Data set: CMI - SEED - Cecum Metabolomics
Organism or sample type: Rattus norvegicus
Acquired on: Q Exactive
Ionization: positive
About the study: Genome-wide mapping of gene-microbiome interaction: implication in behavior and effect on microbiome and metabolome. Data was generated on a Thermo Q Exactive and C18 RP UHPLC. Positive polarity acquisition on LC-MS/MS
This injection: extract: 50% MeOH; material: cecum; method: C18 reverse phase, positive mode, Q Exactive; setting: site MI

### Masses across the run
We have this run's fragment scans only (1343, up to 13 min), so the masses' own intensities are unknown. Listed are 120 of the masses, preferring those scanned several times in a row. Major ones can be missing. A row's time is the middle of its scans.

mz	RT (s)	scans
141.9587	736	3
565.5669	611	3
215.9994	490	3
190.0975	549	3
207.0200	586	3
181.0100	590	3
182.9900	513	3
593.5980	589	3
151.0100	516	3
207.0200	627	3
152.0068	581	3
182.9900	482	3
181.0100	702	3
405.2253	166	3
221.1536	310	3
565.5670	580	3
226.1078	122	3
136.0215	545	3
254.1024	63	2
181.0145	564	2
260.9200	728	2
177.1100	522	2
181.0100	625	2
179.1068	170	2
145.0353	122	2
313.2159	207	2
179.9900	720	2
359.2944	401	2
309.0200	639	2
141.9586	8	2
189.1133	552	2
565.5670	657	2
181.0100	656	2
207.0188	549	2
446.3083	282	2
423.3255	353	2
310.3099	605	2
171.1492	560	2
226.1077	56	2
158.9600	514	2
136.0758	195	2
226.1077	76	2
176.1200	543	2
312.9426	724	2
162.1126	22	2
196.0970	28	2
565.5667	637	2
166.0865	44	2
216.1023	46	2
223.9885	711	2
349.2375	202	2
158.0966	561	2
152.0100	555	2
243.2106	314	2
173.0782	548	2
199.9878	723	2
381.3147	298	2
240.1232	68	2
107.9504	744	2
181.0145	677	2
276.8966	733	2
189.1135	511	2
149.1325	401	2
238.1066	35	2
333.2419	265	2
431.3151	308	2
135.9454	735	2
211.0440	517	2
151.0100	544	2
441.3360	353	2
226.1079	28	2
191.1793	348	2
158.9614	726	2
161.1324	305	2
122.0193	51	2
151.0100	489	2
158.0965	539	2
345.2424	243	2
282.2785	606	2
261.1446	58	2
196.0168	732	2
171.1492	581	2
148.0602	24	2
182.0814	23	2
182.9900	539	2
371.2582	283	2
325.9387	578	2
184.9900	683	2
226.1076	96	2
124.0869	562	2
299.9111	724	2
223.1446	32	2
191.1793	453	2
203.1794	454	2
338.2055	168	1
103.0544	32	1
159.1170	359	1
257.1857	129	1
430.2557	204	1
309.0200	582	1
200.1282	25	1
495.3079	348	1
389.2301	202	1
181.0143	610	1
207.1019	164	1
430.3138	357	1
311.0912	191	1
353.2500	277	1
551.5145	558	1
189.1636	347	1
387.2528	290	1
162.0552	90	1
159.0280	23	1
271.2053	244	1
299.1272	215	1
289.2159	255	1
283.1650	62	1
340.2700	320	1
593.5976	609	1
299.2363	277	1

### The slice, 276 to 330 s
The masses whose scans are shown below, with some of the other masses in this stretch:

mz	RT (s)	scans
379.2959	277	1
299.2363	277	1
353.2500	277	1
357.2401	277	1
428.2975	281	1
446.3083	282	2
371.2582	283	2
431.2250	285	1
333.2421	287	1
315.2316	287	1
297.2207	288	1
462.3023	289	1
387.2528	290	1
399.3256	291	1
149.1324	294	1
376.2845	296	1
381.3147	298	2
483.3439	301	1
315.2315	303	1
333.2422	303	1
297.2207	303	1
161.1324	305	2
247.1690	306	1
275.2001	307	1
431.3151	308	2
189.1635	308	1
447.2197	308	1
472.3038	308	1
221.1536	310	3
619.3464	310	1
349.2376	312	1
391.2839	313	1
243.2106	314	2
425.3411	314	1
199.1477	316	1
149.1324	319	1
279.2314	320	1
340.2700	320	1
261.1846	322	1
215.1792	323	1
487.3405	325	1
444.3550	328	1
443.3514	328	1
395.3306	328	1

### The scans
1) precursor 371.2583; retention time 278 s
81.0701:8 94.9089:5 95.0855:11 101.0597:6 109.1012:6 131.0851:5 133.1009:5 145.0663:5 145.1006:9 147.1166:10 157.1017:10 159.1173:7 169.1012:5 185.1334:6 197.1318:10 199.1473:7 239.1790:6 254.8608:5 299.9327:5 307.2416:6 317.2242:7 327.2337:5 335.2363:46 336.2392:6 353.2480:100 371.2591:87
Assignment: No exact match. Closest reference: 12-Ketolithocholic acid, CC(CCC(=O)O)C1CCC2C3CCC4CC(O)CCC4(C)C3CC(=O)C12C ([M+H-H2O]+ 373.2737), shifted by -2.0157 (-H2). That gives C24H35O3+. The formula is firmer than the structure.
Assigned peaks:
  81.0701 = C6H9+
  95.0855 = C7H11+
  109.1012 = C8H13+
  131.0851 = C10H11+
  133.1009 = C10H13+
  145.1006 = C11H13+
  147.1166 = C11H15+
  157.1017 = C12H13+
  159.1173 = C12H15+
  185.1334 = C14H17+
  197.1318 = C15H17+
  199.1473 = C15H19+
  239.1790 = C18H23+
  307.2416 = C23H31+
  335.2363 = C24H31O+
  353.2480 = C24H33O2+
  371.2591 = C24H35O3+ precursor

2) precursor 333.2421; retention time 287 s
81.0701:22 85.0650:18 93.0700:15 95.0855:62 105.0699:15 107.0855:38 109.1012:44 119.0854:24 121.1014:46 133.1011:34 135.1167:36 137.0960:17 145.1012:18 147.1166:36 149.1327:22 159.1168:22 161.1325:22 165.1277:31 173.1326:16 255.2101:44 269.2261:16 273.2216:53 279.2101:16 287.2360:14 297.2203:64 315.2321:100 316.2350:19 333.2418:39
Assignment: Ion C21H33O3+, likely [M+H]+ of C21H32O3; structure open.
Candidates for C21H32O3 [M+H]+, with the chance of each:
  Alfaxalone, CC(=O)C1CCC2C3CCC4CC(O)CCC4(C)C3C(=O)CC12C: 0.24
  CC(=O)C1CCC2C3CCC4CCC(O)CC4(C)C3C(=O)CC12C: 0.06
  CC(=O)C1CCC2C3CCC4CCCC(O)C4(C)C3C(=O)CC12C: 0.05
  CC(=O)C1CCC2C3CCC4CC(O)C(=O)CC4(C)C3CCC12C: 0.05
  CC(=O)C1CCC2(C)C(CCC3C4CCC(=O)OC4(C)CCC32)C1 (in silico): 0.03
  something else: 0.57
Assigned peaks:
  81.0701 = C6H9+
  85.0650 = C5H9O+
  93.0700 = C7H9+
  95.0855 = C7H11+
  105.0699 = C8H9+
  107.0855 = C8H11+
  109.1012 = C8H13+
  119.0854 = C9H11+
  121.1014 = C9H13+
  133.1011 = C10H13+
  135.1167 = C10H15+
  137.0960 = C9H13O+
  145.1012 = C11H13+
  147.1166 = C11H15+
  149.1327 = C11H17+
  159.1168 = C12H15+
  161.1325 = C12H17+
  165.1277 = C11H17O+
  173.1326 = C13H17+
  255.2101 = C19H27+
  269.2261 = C20H29+
  273.2216 = C19H29O+
  279.2101 = C21H27+
  287.2360 = C20H31O+
  297.2203 = C21H29O+
  315.2321 = C21H31O2+
  333.2418 = C21H33O3+ precursor

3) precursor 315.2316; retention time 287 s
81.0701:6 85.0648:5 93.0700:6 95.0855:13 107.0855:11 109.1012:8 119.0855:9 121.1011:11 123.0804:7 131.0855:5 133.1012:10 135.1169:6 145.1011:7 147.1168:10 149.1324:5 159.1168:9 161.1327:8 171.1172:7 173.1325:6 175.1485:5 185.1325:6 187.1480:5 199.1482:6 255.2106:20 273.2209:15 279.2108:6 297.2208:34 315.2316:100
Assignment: Composition C21H31O2+; not identified further. Likely class: Steroids and steroid derivatives.
Assigned peaks:
  81.0701 = C6H9+
  85.0648 = C5H9O+
  93.0700 = C7H9+
  95.0855 = C7H11+
  107.0855 = C8H11+
  109.1012 = C8H13+
  119.0855 = C9H11+
  121.1011 = C9H13+
  123.0804 = C8H11O+
  131.0855 = C10H11+
  133.1012 = C10H13+
  135.1169 = C10H15+
  145.1011 = C11H13+
  147.1168 = C11H15+
  149.1324 = C11H17+
  159.1168 = C12H15+
  161.1327 = C12H17+
  171.1172 = C13H15+
  173.1325 = C13H17+
  175.1485 = C13H19+
  185.1325 = C14H17+
  187.1480 = C14H19+
  199.1482 = C15H19+
  255.2106 = C19H27+
  273.2209 = C19H29O+
  279.2108 = C21H27+
  297.2208 = C21H29O+
  315.2316 = C21H31O2+ precursor

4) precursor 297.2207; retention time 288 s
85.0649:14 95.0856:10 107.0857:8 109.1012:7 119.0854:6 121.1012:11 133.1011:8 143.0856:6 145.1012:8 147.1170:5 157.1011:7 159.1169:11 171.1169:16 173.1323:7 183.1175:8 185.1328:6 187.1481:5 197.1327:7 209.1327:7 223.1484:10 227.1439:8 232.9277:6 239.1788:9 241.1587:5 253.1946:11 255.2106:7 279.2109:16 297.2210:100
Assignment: Elutes with scan 2, and the two masses fit one molecule, C21H32O3, as [M+H]+ there and [M+H-2H2O]+ here. So this ion is probably C21H29O+.
Assigned peaks:
  85.0649 = C5H9O+
  95.0856 = C7H11+
  107.0857 = C8H11+
  109.1012 = C8H13+
  119.0854 = C9H11+
  121.1012 = C9H13+
  133.1011 = C10H13+
  143.0856 = C11H11+
  145.1012 = C11H13+
  147.1170 = C11H15+
  157.1011 = C12H13+
  159.1169 = C12H15+
  171.1169 = C13H15+
  173.1323 = C13H17+
  183.1175 = C14H15+
  185.1328 = C14H17+
  187.1481 = C14H19+
  197.1327 = C15H17+
  209.1327 = C16H17+
  223.1484 = C17H19+
  227.1439 = C16H19O+
  239.1788 = C18H23+
  241.1587 = C17H21O+
  253.1946 = C19H25+
  255.2106 = C19H27+
  279.2109 = C21H27+
  297.2210 = C21H29O+ precursor

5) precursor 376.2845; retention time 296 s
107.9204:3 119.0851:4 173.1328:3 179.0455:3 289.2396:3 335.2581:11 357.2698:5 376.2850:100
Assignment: Ion formula probably C23H38NO3+.
Assigned peaks:
  119.0851 = C9H11+
  173.1328 = C13H17+
  289.2396 = C19H31NO+•
  335.2581 = C21H35O3+
  376.2850 = C23H38NO3+ precursor

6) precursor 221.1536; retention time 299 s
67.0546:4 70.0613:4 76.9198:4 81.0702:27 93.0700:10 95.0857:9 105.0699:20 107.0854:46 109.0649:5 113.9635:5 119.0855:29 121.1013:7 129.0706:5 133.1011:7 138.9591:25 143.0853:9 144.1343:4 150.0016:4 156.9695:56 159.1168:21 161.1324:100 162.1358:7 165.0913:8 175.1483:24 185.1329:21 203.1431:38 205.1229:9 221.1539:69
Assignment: Composition C14H21O2+; not identified further.
Assigned peaks:
  81.0702 = C6H9+
  93.0700 = C7H9+
  95.0857 = C7H11+
  105.0699 = C8H9+
  107.0854 = C8H11+
  109.0649 = C7H9O+
  119.0855 = C9H11+
  121.1013 = C9H13+
  133.1011 = C10H13+
  143.0853 = C11H11+
  159.1168 = C12H15+
  161.1324 = C12H17+
  165.0913 = C10H13O2+
  175.1483 = C13H19+
  185.1329 = C14H17+
  203.1431 = C14H19O+
  205.1229 = C13H17O2+
  221.1539 = C14H21O2+ precursor

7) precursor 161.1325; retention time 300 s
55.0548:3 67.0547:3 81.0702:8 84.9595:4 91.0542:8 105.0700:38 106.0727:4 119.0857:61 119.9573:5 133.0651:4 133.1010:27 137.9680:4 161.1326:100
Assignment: Composition C12H17+; not identified further.
Assigned peaks:
  55.0548 = C4H7+
  67.0547 = C5H7+
  81.0702 = C6H9+
  91.0542 = C7H7+
  105.0700 = C8H9+
  119.0857 = C9H11+
  133.1010 = C10H13+
  161.1326 = C12H17+ precursor

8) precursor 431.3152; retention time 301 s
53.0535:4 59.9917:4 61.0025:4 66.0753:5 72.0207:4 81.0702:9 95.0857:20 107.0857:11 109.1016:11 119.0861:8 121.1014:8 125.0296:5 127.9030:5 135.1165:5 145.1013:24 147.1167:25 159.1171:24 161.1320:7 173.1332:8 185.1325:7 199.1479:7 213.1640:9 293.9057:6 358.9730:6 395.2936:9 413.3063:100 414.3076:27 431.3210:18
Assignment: Composition C27H43O4+; not identified further. Likely class: Steroids and steroid derivatives.
Candidates, with the chance of each:
  CC(CCCC(C)(O)C(=O)O)C1CCC2C3C(O)CC4CC(O)CCC4(C)C3CC(O)C12C as [M+H-2H2O]+: 0.12
  CC(=CCCC(C)C1CCC2C3C(O)CC4CC(O)CCC4(C)C3CC(O)C12C)C(=O)O as [M+H-H2O]+: 0.04
  CC(CCC(O)C(C)C(=O)O)C1CCC2C3C(O)CC4CC(O)CCC4(C)C3CC(O)C12C as [M+H-2H2O]+: 0.03
  something else: 0.81
Assigned peaks:
  81.0702 = C6H9+
  95.0857 = C7H11+
  107.0857 = C8H11+
  109.1016 = C8H13+
  119.0861 = C9H11+
  121.1014 = C9H13+
  135.1165 = C10H15+
  145.1013 = C11H13+
  147.1167 = C11H15+
  159.1171 = C12H15+
  161.1320 = C12H17+
  173.1332 = C13H17+
  185.1325 = C14H17+
  199.1479 = C15H19+
  213.1640 = C16H21+
  395.2936 = C27H39O2+
  413.3063 = C27H41O3+

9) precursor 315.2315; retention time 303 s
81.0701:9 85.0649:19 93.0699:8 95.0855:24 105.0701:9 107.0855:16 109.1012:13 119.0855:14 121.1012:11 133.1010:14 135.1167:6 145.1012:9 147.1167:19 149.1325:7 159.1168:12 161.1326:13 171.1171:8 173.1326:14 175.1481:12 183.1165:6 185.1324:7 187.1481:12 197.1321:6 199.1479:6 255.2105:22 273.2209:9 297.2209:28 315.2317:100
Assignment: Composition C21H31O2+; not identified further.
Assigned peaks:
  81.0701 = C6H9+
  85.0649 = C5H9O+
  93.0699 = C7H9+
  95.0855 = C7H11+
  105.0701 = C8H9+
  107.0855 = C8H11+
  109.1012 = C8H13+
  119.0855 = C9H11+
  121.1012 = C9H13+
  133.1010 = C10H13+
  135.1167 = C10H15+
  145.1012 = C11H13+
  147.1167 = C11H15+
  149.1325 = C11H17+
  159.1168 = C12H15+
  161.1326 = C12H17+
  171.1171 = C13H15+
  173.1326 = C13H17+
  175.1481 = C13H19+
  183.1165 = C14H15+
  185.1324 = C14H17+
  187.1481 = C14H19+
  197.1321 = C15H17+
  199.1479 = C15H19+
  255.2105 = C19H27+
  273.2209 = C19H29O+
  297.2209 = C21H29O+
  315.2317 = C21H31O2+ precursor

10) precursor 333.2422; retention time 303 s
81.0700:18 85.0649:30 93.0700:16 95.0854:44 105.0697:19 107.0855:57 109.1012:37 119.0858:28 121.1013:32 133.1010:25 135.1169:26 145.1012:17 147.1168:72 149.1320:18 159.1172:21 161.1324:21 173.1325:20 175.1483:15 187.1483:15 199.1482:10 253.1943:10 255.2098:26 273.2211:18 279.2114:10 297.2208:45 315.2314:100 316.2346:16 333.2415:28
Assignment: Ion C21H33O3+, likely [M+H]+ of C21H32O3; structure open.
Candidates for C21H32O3 [M+H]+, with the chance of each:
  Alfaxalone, CC(=O)C1CCC2C3CCC4CC(O)CCC4(C)C3C(=O)CC12C: 0.24
  CC(=O)C1CCC2C3CCC4CCC(O)CC4(C)C3C(=O)CC12C: 0.06
  CC(=O)C1CCC2C3CCC4CCCC(O)C4(C)C3C(=O)CC12C: 0.05
  CC(=O)C1CCC2C3CCC4CC(O)C(=O)CC4(C)C3CCC12C: 0.05
  CC(=O)C1CCC2(C)C(CCC3C4CCC(=O)OC4(C)CCC32)C1 (in silico): 0.03
  something else: 0.57
Assigned peaks:
  81.0700 = C6H9+
  85.0649 = C5H9O+
  93.0700 = C7H9+
  95.0854 = C7H11+
  105.0697 = C8H9+
  107.0855 = C8H11+
  109.1012 = C8H13+
  119.0858 = C9H11+
  121.1013 = C9H13+
  133.1010 = C10H13+
  135.1169 = C10H15+
  145.1012 = C11H13+
  147.1168 = C11H15+
  149.1320 = C11H17+
  159.1172 = C12H15+
  161.1324 = C12H17+
  173.1325 = C13H17+
  175.1483 = C13H19+
  187.1483 = C14H19+
  199.1482 = C15H19+
  253.1943 = C19H25+
  255.2098 = C19H27+
  273.2211 = C19H29O+
  279.2114 = C21H27+
  297.2208 = C21H29O+
  315.2314 = C21H31O2+
  333.2415 = C21H33O3+ precursor

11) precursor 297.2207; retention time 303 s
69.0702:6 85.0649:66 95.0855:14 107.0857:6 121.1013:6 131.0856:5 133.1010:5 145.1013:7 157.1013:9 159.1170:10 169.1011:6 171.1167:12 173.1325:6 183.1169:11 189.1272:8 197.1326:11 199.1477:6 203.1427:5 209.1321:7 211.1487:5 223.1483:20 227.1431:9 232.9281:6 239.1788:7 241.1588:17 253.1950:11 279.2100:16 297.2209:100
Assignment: Elutes with scan 10, and together they fit one molecule, C21H32O3, as [M+H]+ there and [M+H-2H2O]+ here. So this ion is probably C21H29O+.
Assigned peaks:
  69.0702 = C5H9+
  85.0649 = C5H9O+
  95.0855 = C7H11+
  107.0857 = C8H11+
  121.1013 = C9H13+
  131.0856 = C10H11+
  133.1010 = C10H13+
  145.1013 = C11H13+
  157.1013 = C12H13+
  159.1170 = C12H15+
  169.1011 = C13H13+
  171.1167 = C13H15+
  173.1325 = C13H17+
  183.1169 = C14H15+
  189.1272 = C13H17O+
  197.1326 = C15H17+
  199.1477 = C15H19+
  203.1427 = C14H19O+
  209.1321 = C16H17+
  211.1487 = C16H19+
  223.1483 = C17H19+
  227.1431 = C16H19O+
  239.1788 = C18H23+
  241.1588 = C17H21O+
  253.1950 = C19H25+
  279.2100 = C21H27+
  297.2209 = C21H29O+ precursor

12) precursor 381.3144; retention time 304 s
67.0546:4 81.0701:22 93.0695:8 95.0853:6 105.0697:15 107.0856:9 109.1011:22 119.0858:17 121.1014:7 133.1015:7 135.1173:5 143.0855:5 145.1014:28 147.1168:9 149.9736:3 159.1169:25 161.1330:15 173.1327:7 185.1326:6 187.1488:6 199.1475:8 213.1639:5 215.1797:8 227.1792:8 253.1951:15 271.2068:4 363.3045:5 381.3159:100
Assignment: Composition C27H41O+; not identified further. Likely class: Steroids and steroid derivatives.
Assigned peaks:
  67.0546 = C5H7+
  81.0701 = C6H9+
  93.0695 = C7H9+
  95.0853 = C7H11+
  105.0697 = C8H9+
  107.0856 = C8H11+
  109.1011 = C8H13+
  119.0858 = C9H11+
  121.1014 = C9H13+
  133.1015 = C10H13+
  135.1173 = C10H15+
  143.0855 = C11H11+
  145.1014 = C11H13+
  147.1168 = C11H15+
  159.1169 = C12H15+
  161.1330 = C12H17+
  173.1327 = C13H17+
  185.1326 = C14H17+
  187.1488 = C14H19+
  199.1475 = C15H19+
  213.1639 = C16H21+
  215.1797 = C16H23+
  227.1792 = C17H23+
  253.1951 = C19H25+
  363.3045 = C27H39+
  381.3159 = C27H41O+ precursor

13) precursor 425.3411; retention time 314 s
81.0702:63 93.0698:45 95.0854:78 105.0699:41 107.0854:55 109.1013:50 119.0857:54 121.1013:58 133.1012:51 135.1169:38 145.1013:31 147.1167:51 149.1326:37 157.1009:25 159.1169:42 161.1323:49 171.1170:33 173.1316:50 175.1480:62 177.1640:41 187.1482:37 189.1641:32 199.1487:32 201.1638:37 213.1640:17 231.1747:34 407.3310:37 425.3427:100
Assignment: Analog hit: 24-oxocholesterol (LMST01010133) | CC(C)C(=O)CCC(C)C1CCC2C3CC=C4CC(O)CCC4(C)C3CCC12C | [M+H-H2O]+ | delta +42.0106 | +C2H2O. Ion formula C29H45O2+. The scaffold is a hypothesis.
Assigned peaks:
  81.0702 = C6H9+
  93.0698 = C7H9+
  95.0854 = C7H11+
  105.0699 = C8H9+
  107.0854 = C8H11+
  109.1013 = C8H13+
  119.0857 = C9H11+
  121.1013 = C9H13+
  133.1012 = C10H13+
  135.1169 = C10H15+
  145.1013 = C11H13+
  147.1167 = C11H15+
  149.1326 = C11H17+
  157.1009 = C12H13+
  159.1169 = C12H15+
  161.1323 = C12H17+
  171.1170 = C13H15+
  173.1316 = C13H17+
  175.1480 = C13H19+
  177.1640 = C13H21+
  187.1482 = C14H19+
  189.1641 = C14H21+
  199.1487 = C15H19+
  201.1638 = C15H21+
  213.1640 = C16H21+
  231.1747 = C16H23O+
  407.3310 = C29H43O+
  425.3427 = C29H45O2+ precursor

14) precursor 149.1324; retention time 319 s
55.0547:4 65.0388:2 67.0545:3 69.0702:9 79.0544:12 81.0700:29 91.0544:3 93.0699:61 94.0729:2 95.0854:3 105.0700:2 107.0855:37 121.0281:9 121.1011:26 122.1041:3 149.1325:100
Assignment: Composition C11H17+; not identified further.
Assigned peaks:
  55.0547 = C4H7+
  67.0545 = C5H7+
  69.0702 = C5H9+
  79.0544 = C6H7+
  81.0700 = C6H9+
  91.0544 = C7H7+
  93.0699 = C7H9+
  95.0854 = C7H11+
  107.0855 = C8H11+
  121.1011 = C9H13+
  149.1325 = C11H17+ precursor

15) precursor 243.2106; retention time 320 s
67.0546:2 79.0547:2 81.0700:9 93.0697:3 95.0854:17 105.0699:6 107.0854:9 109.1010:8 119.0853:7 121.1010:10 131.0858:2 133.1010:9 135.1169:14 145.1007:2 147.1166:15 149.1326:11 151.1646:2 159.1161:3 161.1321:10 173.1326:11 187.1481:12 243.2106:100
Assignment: Composition C18H27+; not identified further.
Assigned peaks:
  67.0546 = C5H7+
  79.0547 = C6H7+
  81.0700 = C6H9+
  93.0697 = C7H9+
  95.0854 = C7H11+
  105.0699 = C8H9+
  107.0854 = C8H11+
  109.1010 = C8H13+
  119.0853 = C9H11+
  121.1010 = C9H13+
  131.0858 = C10H11+
  133.1010 = C10H13+
  135.1169 = C10H15+
  145.1007 = C11H13+
  147.1166 = C11H15+
  149.1326 = C11H17+
  159.1161 = C12H15+
  161.1321 = C12H17+
  173.1326 = C13H17+
  187.1481 = C14H19+
  243.2106 = C18H27+ precursor

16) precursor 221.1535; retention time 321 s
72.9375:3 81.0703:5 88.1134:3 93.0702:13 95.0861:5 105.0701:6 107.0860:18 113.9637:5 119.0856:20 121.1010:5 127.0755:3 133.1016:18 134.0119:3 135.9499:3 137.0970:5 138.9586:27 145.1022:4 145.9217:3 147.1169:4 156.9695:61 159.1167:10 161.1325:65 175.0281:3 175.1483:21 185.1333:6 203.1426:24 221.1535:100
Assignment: Composition C14H21O2+; not identified further.
Assigned peaks:
  81.0703 = C6H9+
  93.0702 = C7H9+
  95.0861 = C7H11+
  105.0701 = C8H9+
  107.0860 = C8H11+
  119.0856 = C9H11+
  121.1010 = C9H13+
  127.0755 = C7H11O2+
  133.1016 = C10H13+
  137.0970 = C9H13O+
  147.1169 = C11H15+
  159.1167 = C12H15+
  161.1325 = C12H17+
  175.1483 = C13H19+
  185.1333 = C14H17+
  203.1426 = C14H19O+
  221.1535 = C14H21O2+ precursor

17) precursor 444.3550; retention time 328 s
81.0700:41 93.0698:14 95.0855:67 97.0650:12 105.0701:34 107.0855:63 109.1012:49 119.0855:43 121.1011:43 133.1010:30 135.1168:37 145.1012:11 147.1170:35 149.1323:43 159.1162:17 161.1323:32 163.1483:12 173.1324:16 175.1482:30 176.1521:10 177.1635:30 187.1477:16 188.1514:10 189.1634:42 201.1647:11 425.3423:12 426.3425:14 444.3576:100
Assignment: Ion formula probably C29H47O3+. The selected precursor is its M+1 isotope peak.

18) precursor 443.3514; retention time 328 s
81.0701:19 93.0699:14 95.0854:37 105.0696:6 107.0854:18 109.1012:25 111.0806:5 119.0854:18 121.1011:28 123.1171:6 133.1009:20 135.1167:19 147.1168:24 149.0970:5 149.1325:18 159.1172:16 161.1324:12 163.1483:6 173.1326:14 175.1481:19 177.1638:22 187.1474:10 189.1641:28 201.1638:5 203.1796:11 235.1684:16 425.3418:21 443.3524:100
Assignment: Ion C29H47O3+, likely [M+H]+ of C29H46O3; structure open.
Assigned peaks:
  81.0701 = C6H9+
  93.0699 = C7H9+
  95.0854 = C7H11+
  105.0696 = C8H9+
  107.0854 = C8H11+
  109.1012 = C8H13+
  111.0806 = C7H11O+
  119.0854 = C9H11+
  121.1011 = C9H13+
  123.1171 = C9H15+
  133.1009 = C10H13+
  135.1167 = C10H15+
  147.1168 = C11H15+
  149.0970 = C10H13O+
  149.1325 = C11H17+
  159.1172 = C12H15+
  161.1324 = C12H17+
  163.1483 = C12H19+
  173.1326 = C13H17+
  175.1481 = C13H19+
  177.1638 = C13H21+
  187.1474 = C14H19+
  189.1641 = C14H21+
  201.1638 = C15H21+
  203.1796 = C15H23+
  235.1684 = C15H23O2+
  425.3418 = C29H45O2+
  443.3524 = C29H47O3+ precursor

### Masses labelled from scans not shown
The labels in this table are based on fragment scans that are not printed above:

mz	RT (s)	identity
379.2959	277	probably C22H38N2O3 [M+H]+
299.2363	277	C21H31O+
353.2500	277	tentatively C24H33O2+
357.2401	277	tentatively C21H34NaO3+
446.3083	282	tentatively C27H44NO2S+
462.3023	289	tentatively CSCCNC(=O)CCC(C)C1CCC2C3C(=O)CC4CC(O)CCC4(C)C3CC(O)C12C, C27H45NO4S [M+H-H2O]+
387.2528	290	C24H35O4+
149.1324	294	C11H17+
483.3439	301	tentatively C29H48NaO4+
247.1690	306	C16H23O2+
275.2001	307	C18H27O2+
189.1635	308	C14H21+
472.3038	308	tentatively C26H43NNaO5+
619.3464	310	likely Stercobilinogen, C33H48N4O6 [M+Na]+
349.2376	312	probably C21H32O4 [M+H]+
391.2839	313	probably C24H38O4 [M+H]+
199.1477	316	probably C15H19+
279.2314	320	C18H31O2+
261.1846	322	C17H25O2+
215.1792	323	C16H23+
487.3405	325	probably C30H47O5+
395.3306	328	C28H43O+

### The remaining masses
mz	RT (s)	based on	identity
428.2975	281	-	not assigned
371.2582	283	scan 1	C24H35O3+
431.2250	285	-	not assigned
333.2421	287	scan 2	probably C21H32O3 [M+H]+
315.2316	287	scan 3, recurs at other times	C21H31O2+ (perhaps background, or a peak's tail)
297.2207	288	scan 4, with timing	probably [M+H-2H2O]+ of the molecule that gives 333.2421 (C21H32O3)
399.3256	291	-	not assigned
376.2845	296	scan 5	tentatively C23H38NO3+
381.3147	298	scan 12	C27H41O+
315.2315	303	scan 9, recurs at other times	C21H31O2+ (perhaps background, or a peak's tail)
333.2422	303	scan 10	probably C21H32O3 [M+H]+
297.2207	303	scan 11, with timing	probably [M+H-2H2O]+ of the molecule that gives 333.2422 (C21H32O3)
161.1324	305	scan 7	C12H17+
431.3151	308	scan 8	C27H43O4+
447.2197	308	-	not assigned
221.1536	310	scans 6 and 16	C14H21O2+
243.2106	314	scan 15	C18H27+
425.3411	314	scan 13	C29H45O2+
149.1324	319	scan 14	C11H17+
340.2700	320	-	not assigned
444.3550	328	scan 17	perhaps an isotope peak of C29H47O3+
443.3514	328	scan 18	probably C29H46O3 [M+H]+

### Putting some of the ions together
- At 287 s, 2 masses probably come from one molecule, C21H32O3: 333.2421 [M+H]+ and 297.2207 [M+H-2H2O]+.
- At 303 s, 2 masses probably come from one molecule, C21H32O3: 333.2422 [M+H]+ and 297.2207 [M+H-2H2O]+.